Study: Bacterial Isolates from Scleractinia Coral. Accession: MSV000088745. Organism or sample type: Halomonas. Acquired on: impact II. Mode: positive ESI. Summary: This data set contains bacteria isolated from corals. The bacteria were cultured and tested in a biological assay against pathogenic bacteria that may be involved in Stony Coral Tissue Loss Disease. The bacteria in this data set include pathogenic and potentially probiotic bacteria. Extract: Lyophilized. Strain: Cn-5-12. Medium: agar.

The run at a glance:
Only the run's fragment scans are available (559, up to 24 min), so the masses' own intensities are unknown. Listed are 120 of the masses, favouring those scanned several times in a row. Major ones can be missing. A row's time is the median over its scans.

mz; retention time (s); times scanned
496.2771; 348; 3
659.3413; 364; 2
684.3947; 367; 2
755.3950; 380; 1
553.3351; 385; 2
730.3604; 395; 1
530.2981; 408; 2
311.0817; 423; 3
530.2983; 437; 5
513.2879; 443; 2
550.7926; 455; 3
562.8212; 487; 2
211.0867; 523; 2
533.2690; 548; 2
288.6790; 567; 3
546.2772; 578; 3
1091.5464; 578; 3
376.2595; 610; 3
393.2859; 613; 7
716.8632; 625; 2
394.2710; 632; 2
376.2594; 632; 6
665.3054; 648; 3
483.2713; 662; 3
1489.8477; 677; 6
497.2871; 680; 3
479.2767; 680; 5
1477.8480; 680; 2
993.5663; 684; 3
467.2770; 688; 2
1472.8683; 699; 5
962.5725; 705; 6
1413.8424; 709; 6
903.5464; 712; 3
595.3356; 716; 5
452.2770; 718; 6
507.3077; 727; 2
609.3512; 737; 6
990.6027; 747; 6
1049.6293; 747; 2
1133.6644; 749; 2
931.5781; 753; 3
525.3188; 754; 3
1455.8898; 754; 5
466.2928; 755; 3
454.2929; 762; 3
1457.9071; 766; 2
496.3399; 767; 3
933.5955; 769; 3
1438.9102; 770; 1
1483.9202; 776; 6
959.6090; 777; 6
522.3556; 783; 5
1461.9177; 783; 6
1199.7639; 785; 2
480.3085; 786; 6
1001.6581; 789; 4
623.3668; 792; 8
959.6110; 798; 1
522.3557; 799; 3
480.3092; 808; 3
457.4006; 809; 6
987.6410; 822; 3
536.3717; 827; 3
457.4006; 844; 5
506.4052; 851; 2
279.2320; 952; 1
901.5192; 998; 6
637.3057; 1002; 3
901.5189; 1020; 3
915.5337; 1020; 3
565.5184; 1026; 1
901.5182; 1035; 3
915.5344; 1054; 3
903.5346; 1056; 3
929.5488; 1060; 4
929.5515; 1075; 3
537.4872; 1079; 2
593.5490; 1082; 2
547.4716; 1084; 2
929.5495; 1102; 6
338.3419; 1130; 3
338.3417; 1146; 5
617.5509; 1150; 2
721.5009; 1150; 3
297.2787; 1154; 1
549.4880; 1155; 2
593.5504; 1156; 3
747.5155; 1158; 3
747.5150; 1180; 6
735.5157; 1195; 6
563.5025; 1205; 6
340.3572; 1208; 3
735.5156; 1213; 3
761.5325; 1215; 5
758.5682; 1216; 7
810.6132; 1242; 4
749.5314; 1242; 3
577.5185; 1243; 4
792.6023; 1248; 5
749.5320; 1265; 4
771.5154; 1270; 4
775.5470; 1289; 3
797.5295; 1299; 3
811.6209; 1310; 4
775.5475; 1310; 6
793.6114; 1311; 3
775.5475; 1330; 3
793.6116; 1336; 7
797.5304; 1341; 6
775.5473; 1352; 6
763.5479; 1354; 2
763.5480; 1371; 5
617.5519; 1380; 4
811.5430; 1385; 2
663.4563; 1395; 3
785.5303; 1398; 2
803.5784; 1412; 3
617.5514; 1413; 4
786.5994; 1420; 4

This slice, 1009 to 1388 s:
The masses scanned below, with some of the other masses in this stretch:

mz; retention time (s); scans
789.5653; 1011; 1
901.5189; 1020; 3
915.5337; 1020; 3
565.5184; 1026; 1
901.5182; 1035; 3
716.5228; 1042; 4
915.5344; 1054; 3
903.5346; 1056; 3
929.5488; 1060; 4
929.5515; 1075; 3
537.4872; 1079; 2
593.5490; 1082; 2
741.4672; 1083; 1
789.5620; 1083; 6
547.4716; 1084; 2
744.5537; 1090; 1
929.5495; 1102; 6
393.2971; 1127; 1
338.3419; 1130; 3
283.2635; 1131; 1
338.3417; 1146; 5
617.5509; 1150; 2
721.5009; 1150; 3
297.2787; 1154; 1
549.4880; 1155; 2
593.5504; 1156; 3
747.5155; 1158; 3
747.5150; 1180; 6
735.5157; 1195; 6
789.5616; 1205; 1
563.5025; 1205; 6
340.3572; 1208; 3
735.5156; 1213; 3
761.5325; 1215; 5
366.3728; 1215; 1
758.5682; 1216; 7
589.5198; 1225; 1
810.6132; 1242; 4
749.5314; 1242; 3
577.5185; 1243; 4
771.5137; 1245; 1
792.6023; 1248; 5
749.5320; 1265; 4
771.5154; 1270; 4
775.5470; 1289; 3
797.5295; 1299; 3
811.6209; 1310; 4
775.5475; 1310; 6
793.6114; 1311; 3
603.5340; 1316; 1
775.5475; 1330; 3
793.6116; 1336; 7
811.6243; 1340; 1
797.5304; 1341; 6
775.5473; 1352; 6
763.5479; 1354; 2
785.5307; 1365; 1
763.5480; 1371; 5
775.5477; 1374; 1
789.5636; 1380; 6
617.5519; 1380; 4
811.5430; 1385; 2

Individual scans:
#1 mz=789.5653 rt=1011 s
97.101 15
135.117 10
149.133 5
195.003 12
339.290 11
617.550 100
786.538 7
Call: C43H82O10P+; most likely C43H81O10P as [M+H]+. No structure assigned. Likely class: Glycerophospholipids.
Peaks:
  97.101 C7H13+
  135.117 C10H15+
  149.133 C11H17+
  339.290 C21H39O3+
  617.550 C40H73O4+

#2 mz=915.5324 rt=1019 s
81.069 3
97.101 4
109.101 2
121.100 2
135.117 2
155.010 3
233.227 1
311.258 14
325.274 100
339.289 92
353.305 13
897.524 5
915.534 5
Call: Best ion formula, uncertain: C44H85O15P2+.
Peaks:
  311.258 C19H35O3+
  325.274 C20H37O3+
  339.289 C21H39O3+
  353.305 C22H41O3+
  897.524 C44H83O14P2+ loss of H2O
  915.534 C44H85O15P2+ precursor
Ranked candidates for C44H84O15P2 [M+H]+:
  CCCCCCCC=CCCCCCCCC(=O)OCC(O)COP(=O)(O)OCC(O)COP(=O)(O)OCC(O)COC(=O)CCCCCCCC=CCCCCCCCC (in silico) (0.20)
  none of these (0.80)

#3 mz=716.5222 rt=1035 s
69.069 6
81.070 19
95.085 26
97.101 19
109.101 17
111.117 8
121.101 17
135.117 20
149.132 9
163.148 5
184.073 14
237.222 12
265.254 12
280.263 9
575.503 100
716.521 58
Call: Ion formula C39H75NO8P+; adduct and structure open. Likely class: Glycerophospholipids.
Peaks:
  69.069 C5H9+
  81.070 C6H9+
  95.085 C7H11+
  97.101 C7H13+
  109.101 C8H13+
  111.117 C8H15+
  121.101 C9H13+
  135.117 C10H15+
  149.132 C11H17+
  163.148 C12H19+
  184.073 C5H15NO4P+
  237.222 C16H29O+
  265.254 C18H33O+
  280.263 C18H34NO+
  575.503 C37H67O4+
  716.521 C39H75NO8P+ precursor

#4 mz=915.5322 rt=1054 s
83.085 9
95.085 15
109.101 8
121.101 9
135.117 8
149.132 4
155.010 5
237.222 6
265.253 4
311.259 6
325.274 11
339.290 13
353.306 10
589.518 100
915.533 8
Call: By mass alone: 135.117 C10H15+, 121.101 C9H13+, 109.101 C8H13+, 95.085 C7H11+, 83.085 C6H11+.

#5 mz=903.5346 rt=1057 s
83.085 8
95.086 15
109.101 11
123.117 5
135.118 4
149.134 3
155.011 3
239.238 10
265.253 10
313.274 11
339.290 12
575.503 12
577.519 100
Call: By mass alone: 123.117 C9H15+, 109.101 C8H13+, 95.086 C7H11+, 83.085 C6H11+.

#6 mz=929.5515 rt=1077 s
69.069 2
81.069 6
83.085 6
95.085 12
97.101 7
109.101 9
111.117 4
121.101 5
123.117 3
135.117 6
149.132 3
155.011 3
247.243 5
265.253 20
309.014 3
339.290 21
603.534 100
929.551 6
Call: C45H87O15P2+; most likely C45H86O15P2 as [M+H]+. No structure assigned.
Peaks:
  81.069 C6H9+
  83.085 C6H11+
  95.085 C7H11+
  97.101 C7H13+
  109.101 C8H13+
  121.101 C9H13+
  135.117 C10H15+
  247.243 C18H31+
  265.253 C18H33O+
  339.290 C21H39O3+
  603.534 C39H71O4+
  929.551 C45H87O15P2+ precursor
Ranked candidates for C45H86O15P2 [M+H]+:
  CCCCCCCCC=CCCCCCCCC(=O)OCC(COP(=O)(O)OCC(O)COP(=O)(O)OCC(O)CO)OC(=O)CCCCCCCC=CCCCCCCCC (in silico) (0.14)
  none of these (0.86)

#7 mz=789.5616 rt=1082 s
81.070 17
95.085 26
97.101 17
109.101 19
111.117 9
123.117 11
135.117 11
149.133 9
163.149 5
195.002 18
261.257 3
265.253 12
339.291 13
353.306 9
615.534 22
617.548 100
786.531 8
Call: C43H82O10P+; most likely C43H81O10P as [M+H]+. No structure assigned. Likely class: Glycerophospholipids.
Peaks:
  81.070 C6H9+
  95.085 C7H11+
  97.101 C7H13+
  109.101 C8H13+
  111.117 C8H15+
  123.117 C9H15+
  135.117 C10H15+
  149.133 C11H17+
  163.149 C12H19+
  265.253 C18H33O+
  339.291 C21H39O3+
  353.306 C22H41O3+
  615.534 C40H71O4+
  617.548 C40H73O4+

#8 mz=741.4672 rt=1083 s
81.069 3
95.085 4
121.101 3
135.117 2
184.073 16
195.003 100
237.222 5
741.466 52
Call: C38H71NaO10P+; most likely C38H71O10P as [M+Na]+. No structure assigned. Likely class: Glycerophospholipids.
Peaks:
  95.085 C7H11+
  195.003 C3H9NaO6P+
  237.222 C16H29O+
  741.466 C38H71NaO10P+ precursor

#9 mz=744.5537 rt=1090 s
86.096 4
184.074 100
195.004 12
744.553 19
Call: C41H79NO8P+; most likely C41H78NO8P as [M+H]+. No structure assigned. Likely class: Glycerophospholipids.
Peaks:
  184.074 C5H15NO4P+
  744.553 C41H79NO8P+ precursor

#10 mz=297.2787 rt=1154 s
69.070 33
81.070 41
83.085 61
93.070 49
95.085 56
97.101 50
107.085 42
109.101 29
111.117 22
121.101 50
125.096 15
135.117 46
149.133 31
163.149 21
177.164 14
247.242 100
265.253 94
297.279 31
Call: Ion formula C19H37O2+; adduct and structure open. Likely class: Fatty Acyls.
Peaks:
  69.070 C5H9+
  81.070 C6H9+
  83.085 C6H11+
  93.070 C7H9+
  95.085 C7H11+
  97.101 C7H13+
  107.085 C8H11+
  109.101 C8H13+
  111.117 C8H15+
  121.101 C9H13+
  125.096 C8H13O+
  135.117 C10H15+
  149.133 C11H17+
  163.149 C12H19+
  247.242 C18H31+
  265.253 C18H33O+ loss of CH4O
  297.279 C19H37O2+ precursor

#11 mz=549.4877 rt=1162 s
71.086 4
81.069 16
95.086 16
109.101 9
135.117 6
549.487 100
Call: Best ion formula, uncertain: C35H65O4+.
Peaks:
  71.086 C5H11+
  81.069 C6H9+
  95.086 C7H11+
  109.101 C8H13+
  135.117 C10H15+
  549.487 C35H65O4+ precursor

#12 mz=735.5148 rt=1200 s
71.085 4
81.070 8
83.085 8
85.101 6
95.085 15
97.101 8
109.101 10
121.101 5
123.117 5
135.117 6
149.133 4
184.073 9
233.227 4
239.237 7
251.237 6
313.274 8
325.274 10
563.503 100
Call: C39H76O10P+; most likely C39H75O10P as [M+H]+. No structure assigned. Likely class: Glycerophospholipids.
Peaks:
  81.070 C6H9+
  83.085 C6H11+
  85.101 C6H13+
  95.085 C7H11+
  97.101 C7H13+
  109.101 C8H13+
  121.101 C9H13+
  123.117 C9H15+
  135.117 C10H15+
  239.237 C16H31O+
  251.237 C17H31O+
  313.274 C19H37O3+
  325.274 C20H37O3+
  563.503 C36H67O4+

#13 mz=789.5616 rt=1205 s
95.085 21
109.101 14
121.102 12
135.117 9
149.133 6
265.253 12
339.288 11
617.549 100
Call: C43H82O10P+; most likely C43H81O10P as [M+H]+. No structure assigned. Likely class: Glycerophospholipids.
Peaks:
  95.085 C7H11+
  109.101 C8H13+
  121.102 C9H13+
  135.117 C10H15+
  149.133 C11H17+
  265.253 C18H33O+
  339.288 C21H39O3+
  617.549 C40H73O4+

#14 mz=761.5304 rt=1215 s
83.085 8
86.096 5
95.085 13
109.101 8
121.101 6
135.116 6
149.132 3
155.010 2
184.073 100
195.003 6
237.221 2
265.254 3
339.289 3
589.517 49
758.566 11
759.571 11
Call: By mass alone: 121.101 C9H13+, 109.101 C8H13+, 95.085 C7H11+, 83.085 C6H11+.

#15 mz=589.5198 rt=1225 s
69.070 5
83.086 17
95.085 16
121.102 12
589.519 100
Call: Ion formula C38H69O4+; adduct and structure open.
Peaks:
  69.070 C5H9+
  83.086 C6H11+
  95.085 C7H11+
  589.519 C38H69O4+ precursor

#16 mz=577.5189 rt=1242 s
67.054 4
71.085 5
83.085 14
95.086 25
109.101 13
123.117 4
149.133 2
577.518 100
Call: Ion formula C37H69O4+; adduct and structure open.
Peaks:
  67.054 C5H7+
  71.085 C5H11+
  83.085 C6H11+
  95.086 C7H11+
  109.101 C8H13+
  123.117 C9H15+
  149.133 C11H17+
  577.518 C37H69O4+ precursor

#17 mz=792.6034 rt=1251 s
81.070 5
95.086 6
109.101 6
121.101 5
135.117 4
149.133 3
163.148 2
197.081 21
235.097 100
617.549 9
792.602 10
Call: By mass alone: 109.101 C8H13+, 95.086 C7H11+, 81.070 C6H9+.

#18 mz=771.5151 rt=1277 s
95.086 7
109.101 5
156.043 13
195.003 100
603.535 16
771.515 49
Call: C40H77NaO10P+; most likely C40H77O10P as [M+Na]+. No structure assigned. Likely class: Glycerophospholipids.
Peaks:
  95.086 C7H11+
  109.101 C8H13+
  195.003 C3H9NaO6P+
  771.515 C40H77NaO10P+ precursor

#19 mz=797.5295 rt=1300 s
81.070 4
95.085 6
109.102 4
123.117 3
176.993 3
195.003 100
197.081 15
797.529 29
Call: Best ion formula, uncertain: C42H79NaO10P+.
Peaks:
  95.085 C7H11+
  195.003 C3H9NaO6P+
  197.081 C10H13O4+
  797.529 C42H79NaO10P+ precursor

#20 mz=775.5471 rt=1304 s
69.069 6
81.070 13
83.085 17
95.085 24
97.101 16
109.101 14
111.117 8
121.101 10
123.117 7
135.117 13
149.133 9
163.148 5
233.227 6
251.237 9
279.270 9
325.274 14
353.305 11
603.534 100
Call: C42H80O10P+; most likely C42H79O10P as [M+H]+. No structure assigned. Likely class: Glycerophospholipids.
Peaks:
  69.069 C5H9+
  81.070 C6H9+
  83.085 C6H11+
  95.085 C7H11+
  97.101 C7H13+
  109.101 C8H13+
  111.117 C8H15+
  121.101 C9H13+
  123.117 C9H15+
  135.117 C10H15+
  149.133 C11H17+
  163.148 C12H19+
  233.227 C17H29+
  251.237 C17H31O+
  325.274 C20H37O3+
  353.305 C22H41O3+
  603.534 C39H71O4+

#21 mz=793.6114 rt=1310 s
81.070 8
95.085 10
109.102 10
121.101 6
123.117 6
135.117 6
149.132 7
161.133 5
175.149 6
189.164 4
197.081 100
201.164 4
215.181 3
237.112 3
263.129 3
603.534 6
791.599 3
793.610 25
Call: By mass alone: 161.133 C12H17+, 149.132 C11H17+, 135.117 C10H15+, 123.117 C9H15+, 121.101 C9H13+, 109.102 C8H13+, 95.085 C7H11+, 81.070 C6H9+.

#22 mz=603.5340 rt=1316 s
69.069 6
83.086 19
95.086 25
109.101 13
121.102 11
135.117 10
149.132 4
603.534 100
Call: Ion formula C39H71O4+; adduct and structure open. Likely class: Glycerolipids.
Peaks:
  69.069 C5H9+
  83.086 C6H11+
  95.086 C7H11+
  109.101 C8H13+
  121.102 C9H13+
  135.117 C10H15+
  149.132 C11H17+
  603.534 C39H71O4+ precursor

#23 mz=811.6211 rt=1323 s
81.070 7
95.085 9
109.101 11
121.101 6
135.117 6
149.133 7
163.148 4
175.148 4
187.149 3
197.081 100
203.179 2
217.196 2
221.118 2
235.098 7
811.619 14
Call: By mass alone: 149.133 C11H17+, 135.117 C10H15+, 121.101 C9H13+, 109.101 C8H13+, 95.085 C7H11+, 81.070 C6H9+.

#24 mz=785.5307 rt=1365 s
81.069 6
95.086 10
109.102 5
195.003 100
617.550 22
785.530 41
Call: Best ion formula, uncertain: C41H79NaO10P+.
Peaks:
  81.069 C6H9+
  95.086 C7H11+
  195.003 C3H9NaO6P+
  785.530 C41H79NaO10P+ precursor

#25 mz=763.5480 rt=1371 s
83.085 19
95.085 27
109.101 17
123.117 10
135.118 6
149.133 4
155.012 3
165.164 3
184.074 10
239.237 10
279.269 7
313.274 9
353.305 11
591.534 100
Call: C41H80O10P+; most likely C41H79O10P as [M+H]+. No structure assigned. Likely class: Glycerophospholipids.
Peaks:
  83.085 C6H11+
  95.085 C7H11+
  109.101 C8H13+
  123.117 C9H15+
  135.118 C10H15+
  239.237 C16H31O+
  279.269 C19H35O+
  313.274 C19H37O3+
  353.305 C22H41O3+
  591.534 C38H71O4+

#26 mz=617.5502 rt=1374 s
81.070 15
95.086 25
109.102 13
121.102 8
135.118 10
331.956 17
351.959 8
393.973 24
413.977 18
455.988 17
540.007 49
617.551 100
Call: By mass alone: 109.102 C8H13+, 95.086 C7H11+, 81.070 C6H9+.

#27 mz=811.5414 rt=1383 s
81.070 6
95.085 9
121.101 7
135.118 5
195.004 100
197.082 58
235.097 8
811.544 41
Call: Best ion formula, uncertain: C43H81NaO10P+.
Peaks:
  81.070 C6H9+
  95.085 C7H11+
  121.101 C9H13+
  195.004 C3H9NaO6P+
  235.097 C13H15O4+
  811.544 C43H81NaO10P+ precursor

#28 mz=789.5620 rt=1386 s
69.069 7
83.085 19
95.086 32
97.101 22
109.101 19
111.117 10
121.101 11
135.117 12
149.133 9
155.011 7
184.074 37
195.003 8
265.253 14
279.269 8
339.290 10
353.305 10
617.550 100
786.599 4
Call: By mass alone: 149.133 C11H17+, 135.117 C10H15+, 121.101 C9H13+, 111.117 C8H15+, 109.101 C8H13+, 97.101 C7H13+, 95.086 C7H11+, 83.085 C6H11+, 69.069 C5H9+.

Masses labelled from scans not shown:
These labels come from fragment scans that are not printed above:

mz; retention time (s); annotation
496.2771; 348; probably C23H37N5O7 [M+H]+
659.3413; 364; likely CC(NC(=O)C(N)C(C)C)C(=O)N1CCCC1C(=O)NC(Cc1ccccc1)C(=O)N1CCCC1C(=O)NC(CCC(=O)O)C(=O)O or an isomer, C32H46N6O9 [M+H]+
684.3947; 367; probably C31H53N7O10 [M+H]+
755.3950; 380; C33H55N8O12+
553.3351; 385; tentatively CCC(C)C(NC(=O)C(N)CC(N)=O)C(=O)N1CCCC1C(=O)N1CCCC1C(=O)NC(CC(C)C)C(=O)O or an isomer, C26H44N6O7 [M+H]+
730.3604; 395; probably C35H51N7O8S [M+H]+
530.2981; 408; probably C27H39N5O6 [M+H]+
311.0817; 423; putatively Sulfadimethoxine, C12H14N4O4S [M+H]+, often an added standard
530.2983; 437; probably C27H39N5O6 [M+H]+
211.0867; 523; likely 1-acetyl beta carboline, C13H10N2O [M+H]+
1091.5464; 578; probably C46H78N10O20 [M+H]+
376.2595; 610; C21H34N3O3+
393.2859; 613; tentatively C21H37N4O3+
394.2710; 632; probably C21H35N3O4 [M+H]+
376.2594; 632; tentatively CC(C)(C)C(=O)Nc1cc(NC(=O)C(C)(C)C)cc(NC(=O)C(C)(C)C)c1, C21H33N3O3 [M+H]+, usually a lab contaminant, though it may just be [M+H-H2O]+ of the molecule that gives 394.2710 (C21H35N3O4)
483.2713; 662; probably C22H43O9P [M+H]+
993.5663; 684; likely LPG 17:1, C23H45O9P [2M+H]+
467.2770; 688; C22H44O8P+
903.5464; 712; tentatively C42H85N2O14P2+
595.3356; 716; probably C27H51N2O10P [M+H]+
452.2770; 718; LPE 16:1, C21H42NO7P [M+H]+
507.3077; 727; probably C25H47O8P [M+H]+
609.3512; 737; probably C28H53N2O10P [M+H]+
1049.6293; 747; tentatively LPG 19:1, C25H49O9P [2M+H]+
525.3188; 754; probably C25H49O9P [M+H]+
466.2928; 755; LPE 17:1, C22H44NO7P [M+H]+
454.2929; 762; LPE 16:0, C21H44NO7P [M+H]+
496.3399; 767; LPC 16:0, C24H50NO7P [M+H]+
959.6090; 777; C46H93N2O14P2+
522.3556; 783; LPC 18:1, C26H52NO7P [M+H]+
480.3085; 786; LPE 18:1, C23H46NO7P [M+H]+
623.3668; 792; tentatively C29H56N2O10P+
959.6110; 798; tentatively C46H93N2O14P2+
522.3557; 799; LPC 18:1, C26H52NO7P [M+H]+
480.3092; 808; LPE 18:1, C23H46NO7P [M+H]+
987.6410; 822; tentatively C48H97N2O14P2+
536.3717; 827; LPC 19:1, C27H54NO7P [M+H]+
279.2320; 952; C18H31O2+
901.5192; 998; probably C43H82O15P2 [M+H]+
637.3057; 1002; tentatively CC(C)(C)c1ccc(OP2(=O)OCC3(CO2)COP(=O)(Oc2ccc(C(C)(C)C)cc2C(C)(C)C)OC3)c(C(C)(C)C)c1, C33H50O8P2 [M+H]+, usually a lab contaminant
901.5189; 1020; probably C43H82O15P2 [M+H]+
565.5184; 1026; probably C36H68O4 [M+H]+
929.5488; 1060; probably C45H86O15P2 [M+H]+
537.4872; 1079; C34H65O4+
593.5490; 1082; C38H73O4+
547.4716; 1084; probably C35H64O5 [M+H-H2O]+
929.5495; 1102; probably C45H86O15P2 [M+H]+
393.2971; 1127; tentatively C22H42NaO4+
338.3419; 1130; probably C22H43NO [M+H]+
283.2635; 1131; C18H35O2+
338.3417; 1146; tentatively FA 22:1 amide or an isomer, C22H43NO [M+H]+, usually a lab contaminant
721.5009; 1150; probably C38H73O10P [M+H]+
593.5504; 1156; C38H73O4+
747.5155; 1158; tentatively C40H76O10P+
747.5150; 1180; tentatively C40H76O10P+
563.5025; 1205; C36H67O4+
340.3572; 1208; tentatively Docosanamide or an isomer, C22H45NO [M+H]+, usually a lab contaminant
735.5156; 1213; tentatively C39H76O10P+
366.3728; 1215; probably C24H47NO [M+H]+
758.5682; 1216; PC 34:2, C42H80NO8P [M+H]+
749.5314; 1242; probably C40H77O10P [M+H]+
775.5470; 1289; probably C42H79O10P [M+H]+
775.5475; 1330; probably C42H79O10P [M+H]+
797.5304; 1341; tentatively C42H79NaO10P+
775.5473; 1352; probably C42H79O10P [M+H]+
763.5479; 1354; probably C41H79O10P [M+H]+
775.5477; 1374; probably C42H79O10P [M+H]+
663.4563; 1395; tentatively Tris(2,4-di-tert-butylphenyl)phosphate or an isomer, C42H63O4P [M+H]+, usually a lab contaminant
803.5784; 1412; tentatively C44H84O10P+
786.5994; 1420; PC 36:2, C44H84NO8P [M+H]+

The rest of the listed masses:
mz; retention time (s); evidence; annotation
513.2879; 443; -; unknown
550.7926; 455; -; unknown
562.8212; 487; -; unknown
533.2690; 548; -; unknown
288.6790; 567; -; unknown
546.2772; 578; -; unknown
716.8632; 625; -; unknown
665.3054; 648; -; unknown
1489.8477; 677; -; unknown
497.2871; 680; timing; probably [M+H]+ of the molecule that gives 993.5663 (likely LPG 17:1)
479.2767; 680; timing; probably [M+H-H2O]+ of the molecule that gives 993.5663 (likely LPG 17:1)
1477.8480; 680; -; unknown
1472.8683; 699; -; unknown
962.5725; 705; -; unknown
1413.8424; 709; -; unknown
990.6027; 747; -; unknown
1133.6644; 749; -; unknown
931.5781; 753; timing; probably [2M+H]+ of the molecule that gives 466.2928 (LPE 17:1)
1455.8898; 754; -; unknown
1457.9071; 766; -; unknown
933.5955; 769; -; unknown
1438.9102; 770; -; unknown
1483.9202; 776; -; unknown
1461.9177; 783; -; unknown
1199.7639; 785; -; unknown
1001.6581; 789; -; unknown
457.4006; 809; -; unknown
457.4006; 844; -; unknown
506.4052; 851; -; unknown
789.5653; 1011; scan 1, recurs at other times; probably C43H81O10P [M+H]+ (perhaps background, or a peak's tail)
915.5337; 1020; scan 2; tentatively C44H85O15P2+
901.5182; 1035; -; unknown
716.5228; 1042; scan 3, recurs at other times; C39H75NO8P+ (perhaps background, or a peak's tail)
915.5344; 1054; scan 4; unknown
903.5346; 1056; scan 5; unknown
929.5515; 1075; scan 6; probably C45H86O15P2 [M+H]+
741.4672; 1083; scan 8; probably C38H71O10P [M+Na]+
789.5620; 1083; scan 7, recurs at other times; probably C43H81O10P [M+H]+ (perhaps background, or a peak's tail)
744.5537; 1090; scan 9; probably C41H78NO8P [M+H]+
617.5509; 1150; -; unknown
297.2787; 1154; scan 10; C19H37O2+
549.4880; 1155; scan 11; tentatively C35H65O4+
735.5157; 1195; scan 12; probably C39H75O10P [M+H]+
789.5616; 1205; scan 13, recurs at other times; probably C43H81O10P [M+H]+ (perhaps background, or a peak's tail)
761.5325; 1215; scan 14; unknown
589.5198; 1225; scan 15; C38H69O4+
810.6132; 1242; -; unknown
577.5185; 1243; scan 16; C37H69O4+
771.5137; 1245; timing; probably [M+Na]+ of the molecule that gives 749.5314 (C40H77O10P)
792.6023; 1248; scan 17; unknown
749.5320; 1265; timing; probably [M+H]+ of the molecule that gives 771.5154 (C40H77O10P)
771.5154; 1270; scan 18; probably C40H77O10P [M+Na]+
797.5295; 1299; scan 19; tentatively C42H79NaO10P+
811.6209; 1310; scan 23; unknown
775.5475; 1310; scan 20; probably C42H79O10P [M+H]+
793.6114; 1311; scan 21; unknown
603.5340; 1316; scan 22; C39H71O4+
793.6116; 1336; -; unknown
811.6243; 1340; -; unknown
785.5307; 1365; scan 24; tentatively C41H79NaO10P+
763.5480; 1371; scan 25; probably C41H79O10P [M+H]+
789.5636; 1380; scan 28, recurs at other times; unknown (perhaps background, or a peak's tail)
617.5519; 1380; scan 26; unknown
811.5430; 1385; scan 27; tentatively C43H81NaO10P+
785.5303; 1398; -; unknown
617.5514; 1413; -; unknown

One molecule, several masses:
- At 684 s, 3 masses probably come from one molecule, likely LPG 17:1 (C23H45O9P): 993.5663 [2M+H]+, 497.2871 [M+H]+ and 479.2767 [M+H-H2O]+.
- At 755 s, 2 masses probably come from one molecule, LPE 17:1 (C22H44NO7P): 466.2928 [M+H]+ and 931.5781 [2M+H]+.
- At 1242 s, 2 masses probably come from one molecule, C40H77O10P: 749.5314 [M+H]+ and 771.5137 [M+Na]+.
- At 1270 s, 2 masses probably come from one molecule, C40H77O10P: 771.5154 [M+Na]+ and 749.5320 [M+H]+.